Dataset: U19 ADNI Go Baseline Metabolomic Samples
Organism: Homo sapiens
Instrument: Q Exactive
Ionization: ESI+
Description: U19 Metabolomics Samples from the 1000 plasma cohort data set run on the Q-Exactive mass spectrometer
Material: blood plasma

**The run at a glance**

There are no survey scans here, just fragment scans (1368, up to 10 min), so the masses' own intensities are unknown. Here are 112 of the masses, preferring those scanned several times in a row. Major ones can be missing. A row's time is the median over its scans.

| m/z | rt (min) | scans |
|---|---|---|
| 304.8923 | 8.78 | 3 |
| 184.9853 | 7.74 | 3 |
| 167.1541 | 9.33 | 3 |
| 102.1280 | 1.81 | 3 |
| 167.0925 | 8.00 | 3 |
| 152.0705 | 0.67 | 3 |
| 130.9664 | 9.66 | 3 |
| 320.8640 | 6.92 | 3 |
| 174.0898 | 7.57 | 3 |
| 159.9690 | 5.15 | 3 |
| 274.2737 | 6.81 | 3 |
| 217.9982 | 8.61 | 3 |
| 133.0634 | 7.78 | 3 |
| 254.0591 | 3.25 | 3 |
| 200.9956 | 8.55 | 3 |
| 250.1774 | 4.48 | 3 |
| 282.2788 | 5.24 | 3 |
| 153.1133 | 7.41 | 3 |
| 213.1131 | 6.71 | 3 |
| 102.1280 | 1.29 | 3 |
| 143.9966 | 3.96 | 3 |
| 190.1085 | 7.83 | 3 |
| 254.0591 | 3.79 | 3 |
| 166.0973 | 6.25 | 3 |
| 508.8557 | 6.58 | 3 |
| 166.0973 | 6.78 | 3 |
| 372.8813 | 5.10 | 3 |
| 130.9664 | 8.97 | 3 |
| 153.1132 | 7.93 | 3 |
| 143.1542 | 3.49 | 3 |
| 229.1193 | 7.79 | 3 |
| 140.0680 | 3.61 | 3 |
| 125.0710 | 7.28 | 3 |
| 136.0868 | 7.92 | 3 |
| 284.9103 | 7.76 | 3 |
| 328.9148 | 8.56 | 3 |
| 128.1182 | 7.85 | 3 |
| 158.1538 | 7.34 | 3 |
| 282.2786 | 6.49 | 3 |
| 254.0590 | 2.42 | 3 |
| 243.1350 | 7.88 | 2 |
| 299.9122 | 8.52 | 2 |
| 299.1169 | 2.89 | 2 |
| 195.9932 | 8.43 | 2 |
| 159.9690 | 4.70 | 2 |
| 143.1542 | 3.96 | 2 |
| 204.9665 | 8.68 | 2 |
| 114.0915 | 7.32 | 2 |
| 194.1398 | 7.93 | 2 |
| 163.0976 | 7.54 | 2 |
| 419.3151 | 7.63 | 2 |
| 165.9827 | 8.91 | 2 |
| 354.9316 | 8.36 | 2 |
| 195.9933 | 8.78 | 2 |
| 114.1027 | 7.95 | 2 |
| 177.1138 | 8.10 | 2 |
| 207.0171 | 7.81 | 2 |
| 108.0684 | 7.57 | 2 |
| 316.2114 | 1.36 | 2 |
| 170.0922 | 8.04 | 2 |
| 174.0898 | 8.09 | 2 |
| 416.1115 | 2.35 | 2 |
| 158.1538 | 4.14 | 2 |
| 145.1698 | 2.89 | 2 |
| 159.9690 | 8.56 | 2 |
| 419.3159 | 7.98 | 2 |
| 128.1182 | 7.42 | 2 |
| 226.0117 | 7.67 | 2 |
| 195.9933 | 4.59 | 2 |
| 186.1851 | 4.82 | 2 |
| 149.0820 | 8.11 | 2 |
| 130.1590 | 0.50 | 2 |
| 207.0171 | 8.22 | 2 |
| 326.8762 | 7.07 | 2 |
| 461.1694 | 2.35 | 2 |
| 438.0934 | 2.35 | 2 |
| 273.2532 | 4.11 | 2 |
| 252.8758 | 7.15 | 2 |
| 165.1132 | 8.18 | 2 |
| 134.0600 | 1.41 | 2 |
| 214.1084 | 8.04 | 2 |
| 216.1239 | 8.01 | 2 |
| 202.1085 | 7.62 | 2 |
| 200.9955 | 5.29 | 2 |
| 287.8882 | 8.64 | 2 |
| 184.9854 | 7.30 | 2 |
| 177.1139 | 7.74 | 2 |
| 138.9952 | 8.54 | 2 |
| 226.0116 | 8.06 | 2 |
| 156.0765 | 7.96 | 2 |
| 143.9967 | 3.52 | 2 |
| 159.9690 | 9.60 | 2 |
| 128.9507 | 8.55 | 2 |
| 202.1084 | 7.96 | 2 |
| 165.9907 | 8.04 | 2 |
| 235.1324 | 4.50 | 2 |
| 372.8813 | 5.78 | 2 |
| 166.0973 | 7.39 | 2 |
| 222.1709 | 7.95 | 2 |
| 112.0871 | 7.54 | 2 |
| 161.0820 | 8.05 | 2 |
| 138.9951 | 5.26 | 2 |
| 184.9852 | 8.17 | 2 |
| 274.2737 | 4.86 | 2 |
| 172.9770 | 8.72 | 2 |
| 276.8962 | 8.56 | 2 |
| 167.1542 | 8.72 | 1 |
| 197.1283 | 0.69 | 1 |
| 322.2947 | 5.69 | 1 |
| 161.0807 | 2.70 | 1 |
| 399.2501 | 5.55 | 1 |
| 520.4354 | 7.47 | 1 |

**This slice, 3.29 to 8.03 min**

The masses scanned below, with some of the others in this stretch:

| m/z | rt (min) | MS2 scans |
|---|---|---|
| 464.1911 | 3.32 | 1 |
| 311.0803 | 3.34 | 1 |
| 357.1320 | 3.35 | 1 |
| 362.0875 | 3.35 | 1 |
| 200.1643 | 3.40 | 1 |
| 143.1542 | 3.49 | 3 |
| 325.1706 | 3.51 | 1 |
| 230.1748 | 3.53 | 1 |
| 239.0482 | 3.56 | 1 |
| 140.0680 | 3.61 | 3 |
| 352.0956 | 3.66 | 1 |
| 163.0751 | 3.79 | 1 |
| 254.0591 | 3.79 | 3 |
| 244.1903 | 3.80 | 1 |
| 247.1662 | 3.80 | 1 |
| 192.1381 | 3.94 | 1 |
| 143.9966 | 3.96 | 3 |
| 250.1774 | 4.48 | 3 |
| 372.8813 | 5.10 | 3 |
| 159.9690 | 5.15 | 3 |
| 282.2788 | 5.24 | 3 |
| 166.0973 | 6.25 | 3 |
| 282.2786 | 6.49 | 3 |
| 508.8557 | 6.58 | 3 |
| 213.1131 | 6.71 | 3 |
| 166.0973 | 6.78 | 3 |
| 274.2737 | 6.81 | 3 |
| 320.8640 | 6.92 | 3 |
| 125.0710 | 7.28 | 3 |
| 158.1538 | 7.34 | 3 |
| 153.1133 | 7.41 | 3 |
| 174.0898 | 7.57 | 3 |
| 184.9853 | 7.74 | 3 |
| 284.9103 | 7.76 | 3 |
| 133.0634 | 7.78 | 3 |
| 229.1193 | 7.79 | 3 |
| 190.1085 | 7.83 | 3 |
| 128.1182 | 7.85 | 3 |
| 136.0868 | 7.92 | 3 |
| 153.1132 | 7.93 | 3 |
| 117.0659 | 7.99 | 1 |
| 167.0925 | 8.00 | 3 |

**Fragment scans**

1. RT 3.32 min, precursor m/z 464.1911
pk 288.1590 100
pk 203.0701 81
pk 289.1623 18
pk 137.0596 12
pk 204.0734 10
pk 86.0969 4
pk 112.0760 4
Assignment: Likely formula C23H29NO9 ([M+H]+, ion C23H30NO9+).
Structure candidates for C23H29NO9 [M+H]+, most likely first: COc1cc(C=CC=CC(=O)N2CCCCC2)ccc1OC1OC(C(=O)O)C(O)C(O)C1O (in silico): 0.21 | COc1ccc(C=CC=CC(=O)N2CCCCC2)cc1OC1OC(C(=O)O)C(O)C(O)C1O (in silico): 0.03 | not listed: 0.76
Peaks: m/z 137.0596 C8H9O2+ | m/z 203.0701 C12H11O3+ | m/z 288.1590 C17H22NO3+

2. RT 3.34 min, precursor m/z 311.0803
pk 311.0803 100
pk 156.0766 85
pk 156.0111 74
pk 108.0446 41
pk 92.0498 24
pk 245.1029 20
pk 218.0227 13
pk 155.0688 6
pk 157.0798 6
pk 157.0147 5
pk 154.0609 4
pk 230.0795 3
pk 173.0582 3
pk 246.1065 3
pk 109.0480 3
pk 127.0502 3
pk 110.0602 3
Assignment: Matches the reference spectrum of Sulfadimethoxine. Formula C12H14N4O4S, ion [M+H]+, structure COc1cc(NS(=O)(=O)c2ccc(N)cc2)nc(OC)n1. The spectrum does not separate it from Sulfadoxine (COc1ncnc(NS(=O)(=O)c2ccc(N)cc2)c1OC).
Peaks: m/z 92.0498 C6H6N+ | m/z 108.0446 C6H6NO+ | m/z 110.0602 C6H8NO+ | m/z 127.0502 C5H7N2O2+ | m/z 154.0609 C6H8N3O2+ | m/z 156.0111 C6H6NO2S+ | m/z 156.0766 C6H10N3O2+ | m/z 218.0227 C6H8N3O4S+ loss of C6H7N | m/z 245.1029 C12H13N4O2+ loss of H2O2S | m/z 311.0803 precursor

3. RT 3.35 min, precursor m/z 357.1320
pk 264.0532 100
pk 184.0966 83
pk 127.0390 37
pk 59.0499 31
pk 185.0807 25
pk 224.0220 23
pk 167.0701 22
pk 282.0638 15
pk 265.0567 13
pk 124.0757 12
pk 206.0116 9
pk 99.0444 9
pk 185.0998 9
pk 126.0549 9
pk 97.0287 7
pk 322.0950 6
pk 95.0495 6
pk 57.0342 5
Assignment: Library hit: topiramate; C12H21NO8S; [M+NH4]+; CC1(C)OC2COC3(COS(N)(=O)=O)OC(C)(C)OC3C2O1. No standard was run, so an isomer is possible.
Peaks: m/z 57.0342 C3H5O+ | m/z 59.0499 C3H7O+ | m/z 95.0495 C6H7O+ | m/z 97.0287 C5H5O2+ | m/z 99.0444 C5H7O2+ | m/z 124.0757 C7H10NO+ | m/z 126.0549 C6H8NO2+ | m/z 127.0390 C6H7O3+ | m/z 167.0701 C9H11O3+ | m/z 184.0966 C9H14NO3+ | m/z 185.0807 C9H13O4+ | m/z 224.0220 C6H10NO6S+ | m/z 264.0532 C9H14NO6S+ | m/z 282.0638 C9H16NO7S+ loss of C3H9NO | m/z 322.0950 C12H20NO7S+ loss of H2O + NH3

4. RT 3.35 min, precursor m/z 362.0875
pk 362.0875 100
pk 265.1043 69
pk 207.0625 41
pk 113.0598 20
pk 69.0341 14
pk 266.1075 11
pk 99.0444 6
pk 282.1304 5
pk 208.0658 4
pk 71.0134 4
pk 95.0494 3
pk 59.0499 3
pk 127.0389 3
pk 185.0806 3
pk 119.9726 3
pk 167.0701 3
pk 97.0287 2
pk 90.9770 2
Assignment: Appears at about the same time as scan 3, and together they fit one molecule, C12H21NO8S, as [M+NH4]+ there and [M+Na]+ here. [M+Na]+ of topiramate (C12H21NO8S); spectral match. CC1(C)OC2COC3(COS(N)(=O)=O)OC(C)(C)OC3C2O1 Stereochemistry is not determined.
Peaks: m/z 59.0499 C3H7O+ | m/z 69.0341 C4H5O+ | m/z 71.0134 C3H3O2+ | m/z 95.0494 C6H7O+ | m/z 97.0287 C5H5O2+ | m/z 99.0444 C5H7O2+ | m/z 113.0598 C6H9O2+ | m/z 127.0389 C6H7O3+ | m/z 167.0701 C9H11O3+ | m/z 185.0806 C9H13O4+ | m/z 207.0625 C9H12NaO4+ | m/z 265.1043 C12H18NaO5+ loss of H3NO3S | m/z 282.1304 C12H21NNaO5+ loss of SO3 | m/z 362.0875 precursor

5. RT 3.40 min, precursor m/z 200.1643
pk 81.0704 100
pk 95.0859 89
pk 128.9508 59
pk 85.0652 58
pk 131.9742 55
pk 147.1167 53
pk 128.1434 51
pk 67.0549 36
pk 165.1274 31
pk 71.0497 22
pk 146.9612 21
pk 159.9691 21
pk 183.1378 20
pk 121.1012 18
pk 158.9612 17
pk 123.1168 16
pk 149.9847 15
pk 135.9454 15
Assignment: Composition C11H22NO2+; not identified further.
Peaks: m/z 67.0549 C5H7+ | m/z 71.0497 C4H7O+ | m/z 81.0704 C6H9+ | m/z 85.0652 C5H9O+ | m/z 95.0859 C7H11+ | m/z 121.1012 C9H13+ | m/z 123.1168 C9H15+ loss of C2H7NO2 | m/z 147.1167 C11H15+ loss of 2 H2O + NH3 | m/z 165.1274 C11H17O+ loss of H2O + NH3 | m/z 183.1378 C11H19O2+ loss of NH3

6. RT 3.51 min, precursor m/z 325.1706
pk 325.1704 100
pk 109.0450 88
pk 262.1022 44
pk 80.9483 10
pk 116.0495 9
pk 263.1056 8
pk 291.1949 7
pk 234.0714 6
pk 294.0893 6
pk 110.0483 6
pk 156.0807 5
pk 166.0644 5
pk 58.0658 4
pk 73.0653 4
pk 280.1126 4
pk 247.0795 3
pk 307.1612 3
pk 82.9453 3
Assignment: [M+H]+ of C20H21FN2O: Citalopram, CN(C)CCCC1(c2ccc(F)cc2)OCc2cc(C#N)ccc21.
Structure candidates for C20H21FN2O [M+H]+, most likely first: Citalopram, CN(C)CCCC1(c2ccc(F)cc2)OCc2cc(C#N)ccc21: 0.96 | not listed: 0.04
Peaks: m/z 58.0658 C3H8N+ dimethyliminium | m/z 73.0653 C4H9O+ | m/z 109.0450 C7H6F+ fluorobenzyl | m/z 116.0495 C8H6N+ | m/z 156.0807 C11H10N+ | m/z 166.0644 C12H8N+ | m/z 262.1022 C18H13FN+ | m/z 280.1126 C18H15FNO+ loss of C2H7N | m/z 325.1704 precursor

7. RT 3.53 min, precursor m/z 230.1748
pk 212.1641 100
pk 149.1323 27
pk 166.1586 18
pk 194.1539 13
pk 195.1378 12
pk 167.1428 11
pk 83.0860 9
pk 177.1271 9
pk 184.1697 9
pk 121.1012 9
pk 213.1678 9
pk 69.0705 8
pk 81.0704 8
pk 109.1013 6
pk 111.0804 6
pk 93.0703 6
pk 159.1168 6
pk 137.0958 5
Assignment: Likely formula C12H23NO3 ([M+H]+, ion C12H24NO3+).
Structure candidates for C12H23NO3 [M+H]+, most likely first: 12-amino-12-oxododecanoic acid, NC(=O)CCCCCCCCCCC(=O)O (in silico): 0.21 | not listed: 0.79
Peaks: m/z 69.0705 C5H9+ | m/z 81.0704 C6H9+ | m/z 83.0860 C6H11+ | m/z 93.0703 C7H9+ | m/z 109.1013 C8H13+ | m/z 111.0804 C7H11O+ | m/z 121.1012 C9H13+ | m/z 137.0958 C9H13O+ | m/z 149.1323 C11H17+ | m/z 159.1168 C12H15+ | m/z 166.1586 C11H20N+ loss of CH2O2 + H2O | m/z 167.1428 C11H19O+ loss of CH5NO2 | m/z 177.1271 C12H17O+ loss of 2 H2O + NH3 | m/z 184.1697 C11H22NO+ loss of CH2O2 | m/z 194.1539 C12H20NO+ loss of 2 H2O | m/z 195.1378 C12H19O2+ loss of H2O + NH3 | m/z 212.1641 C12H22NO2+ loss of H2O

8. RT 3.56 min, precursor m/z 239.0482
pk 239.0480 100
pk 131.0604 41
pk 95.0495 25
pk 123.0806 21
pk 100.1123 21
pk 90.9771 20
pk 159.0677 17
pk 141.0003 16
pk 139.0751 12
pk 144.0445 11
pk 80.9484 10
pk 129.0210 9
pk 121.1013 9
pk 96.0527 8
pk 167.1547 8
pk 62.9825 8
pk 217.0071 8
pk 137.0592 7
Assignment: Tentative formulas, best first: C10H11N2O3S+ 0.74. Top candidate: [M+H]+ of C10H10N2O3S. If C10H11N2O3S+: fragments: 144.0445 C9H6NO+, 141.0003 C6H5O2S+, 139.0751 C8H11O2+, 137.0592 C8H9O2+, 131.0604 C8H7N2+, 123.0806 C8H11O+, 95.0495 C6H7O+.

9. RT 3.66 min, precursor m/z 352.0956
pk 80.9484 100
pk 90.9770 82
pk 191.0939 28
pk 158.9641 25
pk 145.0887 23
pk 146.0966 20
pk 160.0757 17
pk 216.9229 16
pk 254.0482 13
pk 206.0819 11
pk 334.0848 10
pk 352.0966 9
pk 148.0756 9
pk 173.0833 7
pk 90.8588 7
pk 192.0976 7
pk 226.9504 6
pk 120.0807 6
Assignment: Mass differences fit H2O to 334.0848. Low-mass fragments fit 146.0966 C10H12N+, 120.0807 C8H10N+.

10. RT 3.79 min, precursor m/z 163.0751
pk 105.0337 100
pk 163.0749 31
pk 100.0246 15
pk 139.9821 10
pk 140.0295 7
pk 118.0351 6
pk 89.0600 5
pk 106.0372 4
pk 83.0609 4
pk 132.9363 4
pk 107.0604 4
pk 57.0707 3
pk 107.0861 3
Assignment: Composition C10H11O2+; not identified further.
Structure candidates, most likely first: 3-hydroxypropyl benzoate, O=C(OCCCO)c1ccccc1 as [M+H-H2O]+: 0.05 | Benzoylacetone, CC(=O)CC(=O)c1ccccc1 as [M+H]+: 0.05 | Allyl benzoate, C=CCOC(=O)c1ccccc1 as [M+H]+: 0.04 | not listed: 0.86
Peaks: m/z 105.0337 C7H5O+ loss of C3H6O | m/z 163.0749 precursor

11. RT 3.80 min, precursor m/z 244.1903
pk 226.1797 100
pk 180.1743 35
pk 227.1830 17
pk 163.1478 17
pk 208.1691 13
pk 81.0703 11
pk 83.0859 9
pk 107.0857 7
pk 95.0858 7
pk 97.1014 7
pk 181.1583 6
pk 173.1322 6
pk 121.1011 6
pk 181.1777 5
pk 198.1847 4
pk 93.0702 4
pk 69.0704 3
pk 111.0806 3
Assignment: Likely formula C13H25NO3 ([M+H]+, ion C13H26NO3+).
Structure candidates for C13H25NO3 [M+H]+, most likely first: 13-amino-13-oxotridecanoic acid, NC(=O)CCCCCCCCCCCC(=O)O (in silico): 0.21 | not listed: 0.79
Peaks: m/z 81.0703 C6H9+ | m/z 83.0859 C6H11+ | m/z 95.0858 C7H11+ | m/z 97.1014 C7H13+ | m/z 107.0857 C8H11+ | m/z 121.1011 C9H13+ | m/z 163.1478 C12H19+ | m/z 173.1322 C13H17+ | m/z 180.1743 C12H22N+ loss of CH2O2 + H2O | m/z 181.1583 C12H21O+ loss of CH5NO2 | m/z 198.1847 C12H24NO+ loss of CH2O2 | m/z 208.1691 C13H22NO+ loss of 2 H2O | m/z 226.1797 C13H24NO2+ loss of H2O

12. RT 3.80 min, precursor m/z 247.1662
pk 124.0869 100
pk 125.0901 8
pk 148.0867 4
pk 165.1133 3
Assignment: Composition C12H19N6+; not identified further.
Peaks: m/z 124.0869 C6H10N3+

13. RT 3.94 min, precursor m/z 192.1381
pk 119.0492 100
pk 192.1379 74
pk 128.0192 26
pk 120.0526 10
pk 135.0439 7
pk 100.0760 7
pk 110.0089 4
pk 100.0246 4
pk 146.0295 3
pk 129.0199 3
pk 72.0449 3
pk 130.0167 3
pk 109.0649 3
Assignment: Composition C12H18NO+; not identified further. Class: Benzene and substituted derivatives.
Peaks: m/z 100.0760 C5H10NO+ loss of C7H8 | m/z 119.0492 C8H7O+ loss of C4H11N | m/z 192.1379 precursor

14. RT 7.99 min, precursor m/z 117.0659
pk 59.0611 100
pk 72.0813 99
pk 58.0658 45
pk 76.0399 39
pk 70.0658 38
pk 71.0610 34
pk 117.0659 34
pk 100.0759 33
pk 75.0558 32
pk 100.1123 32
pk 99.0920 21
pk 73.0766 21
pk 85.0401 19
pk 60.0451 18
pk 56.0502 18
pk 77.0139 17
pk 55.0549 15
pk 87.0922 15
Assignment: Composition C4H9N2O2+; not identified further.
Peaks: m/z 56.0502 C3H6N+ loss of CH3NO2 | m/z 58.0658 C3H8N+ loss of CHNO2 | m/z 59.0611 C2H7N2+ loss of C2H2O2 | m/z 60.0451 C2H6NO+ loss of C2H3NO | m/z 71.0610 C3H7N2+ loss of CH2O2 | m/z 73.0766 C3H9N2+ loss of CO2 | m/z 75.0558 C2H7N2O+ loss of C2H2O | m/z 76.0399 C2H6NO2+ loss of C2H3N | m/z 85.0401 C3H5N2O+ loss of CH4O | m/z 117.0659 precursor

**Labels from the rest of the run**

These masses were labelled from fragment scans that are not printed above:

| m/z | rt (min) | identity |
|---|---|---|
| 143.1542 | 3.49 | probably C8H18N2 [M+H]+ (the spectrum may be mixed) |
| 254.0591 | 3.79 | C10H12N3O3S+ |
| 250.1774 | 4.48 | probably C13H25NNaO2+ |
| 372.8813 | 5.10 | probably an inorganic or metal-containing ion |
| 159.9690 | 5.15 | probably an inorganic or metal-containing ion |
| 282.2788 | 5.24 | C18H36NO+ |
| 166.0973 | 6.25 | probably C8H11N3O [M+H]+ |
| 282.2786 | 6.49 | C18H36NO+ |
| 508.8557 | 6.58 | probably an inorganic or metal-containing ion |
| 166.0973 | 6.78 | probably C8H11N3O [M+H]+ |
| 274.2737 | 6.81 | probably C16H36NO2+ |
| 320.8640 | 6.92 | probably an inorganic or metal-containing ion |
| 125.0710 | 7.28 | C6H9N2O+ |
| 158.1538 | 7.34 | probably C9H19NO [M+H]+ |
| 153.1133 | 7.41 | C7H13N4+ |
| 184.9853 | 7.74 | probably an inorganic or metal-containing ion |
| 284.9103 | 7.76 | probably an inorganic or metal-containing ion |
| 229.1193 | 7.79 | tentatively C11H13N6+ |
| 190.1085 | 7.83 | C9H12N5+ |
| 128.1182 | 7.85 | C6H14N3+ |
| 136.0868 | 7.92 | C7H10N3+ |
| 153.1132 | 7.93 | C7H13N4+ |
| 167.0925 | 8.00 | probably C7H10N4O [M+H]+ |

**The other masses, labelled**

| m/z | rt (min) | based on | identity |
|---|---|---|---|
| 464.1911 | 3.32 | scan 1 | probably C23H29NO9 [M+H]+ |
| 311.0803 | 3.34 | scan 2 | putatively Sulfadimethoxine or an isomer, C12H14N4O4S [M+H]+, often an added standard |
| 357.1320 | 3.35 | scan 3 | putatively topiramate or an isomer, C12H21NO8S [M+NH4]+ |
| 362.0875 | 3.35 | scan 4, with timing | probably [M+Na]+ of the molecule that gives 357.1320 (putatively topiramate or an isomer) |
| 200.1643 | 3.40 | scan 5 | C11H22NO2+ |
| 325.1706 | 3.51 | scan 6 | Citalopram, C20H21FN2O [M+H]+ |
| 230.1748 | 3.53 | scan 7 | probably C12H23NO3 [M+H]+ |
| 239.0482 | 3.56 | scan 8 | unassigned |
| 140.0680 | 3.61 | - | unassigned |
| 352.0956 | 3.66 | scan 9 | unassigned |
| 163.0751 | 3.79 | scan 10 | C10H11O2+ |
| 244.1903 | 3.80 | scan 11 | probably C13H25NO3 [M+H]+ |
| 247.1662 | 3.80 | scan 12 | C12H19N6+ |
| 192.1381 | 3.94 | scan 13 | C12H18NO+ |
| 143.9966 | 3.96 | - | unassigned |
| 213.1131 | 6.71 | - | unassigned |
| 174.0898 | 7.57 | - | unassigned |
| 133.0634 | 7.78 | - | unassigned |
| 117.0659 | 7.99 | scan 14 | C4H9N2O2+ |

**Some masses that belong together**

- At 3.35 min, 2 masses probably come from one molecule, putatively topiramate or an isomer (C12H21NO8S): 357.1320 [M+NH4]+ and 362.0875 [M+Na]+.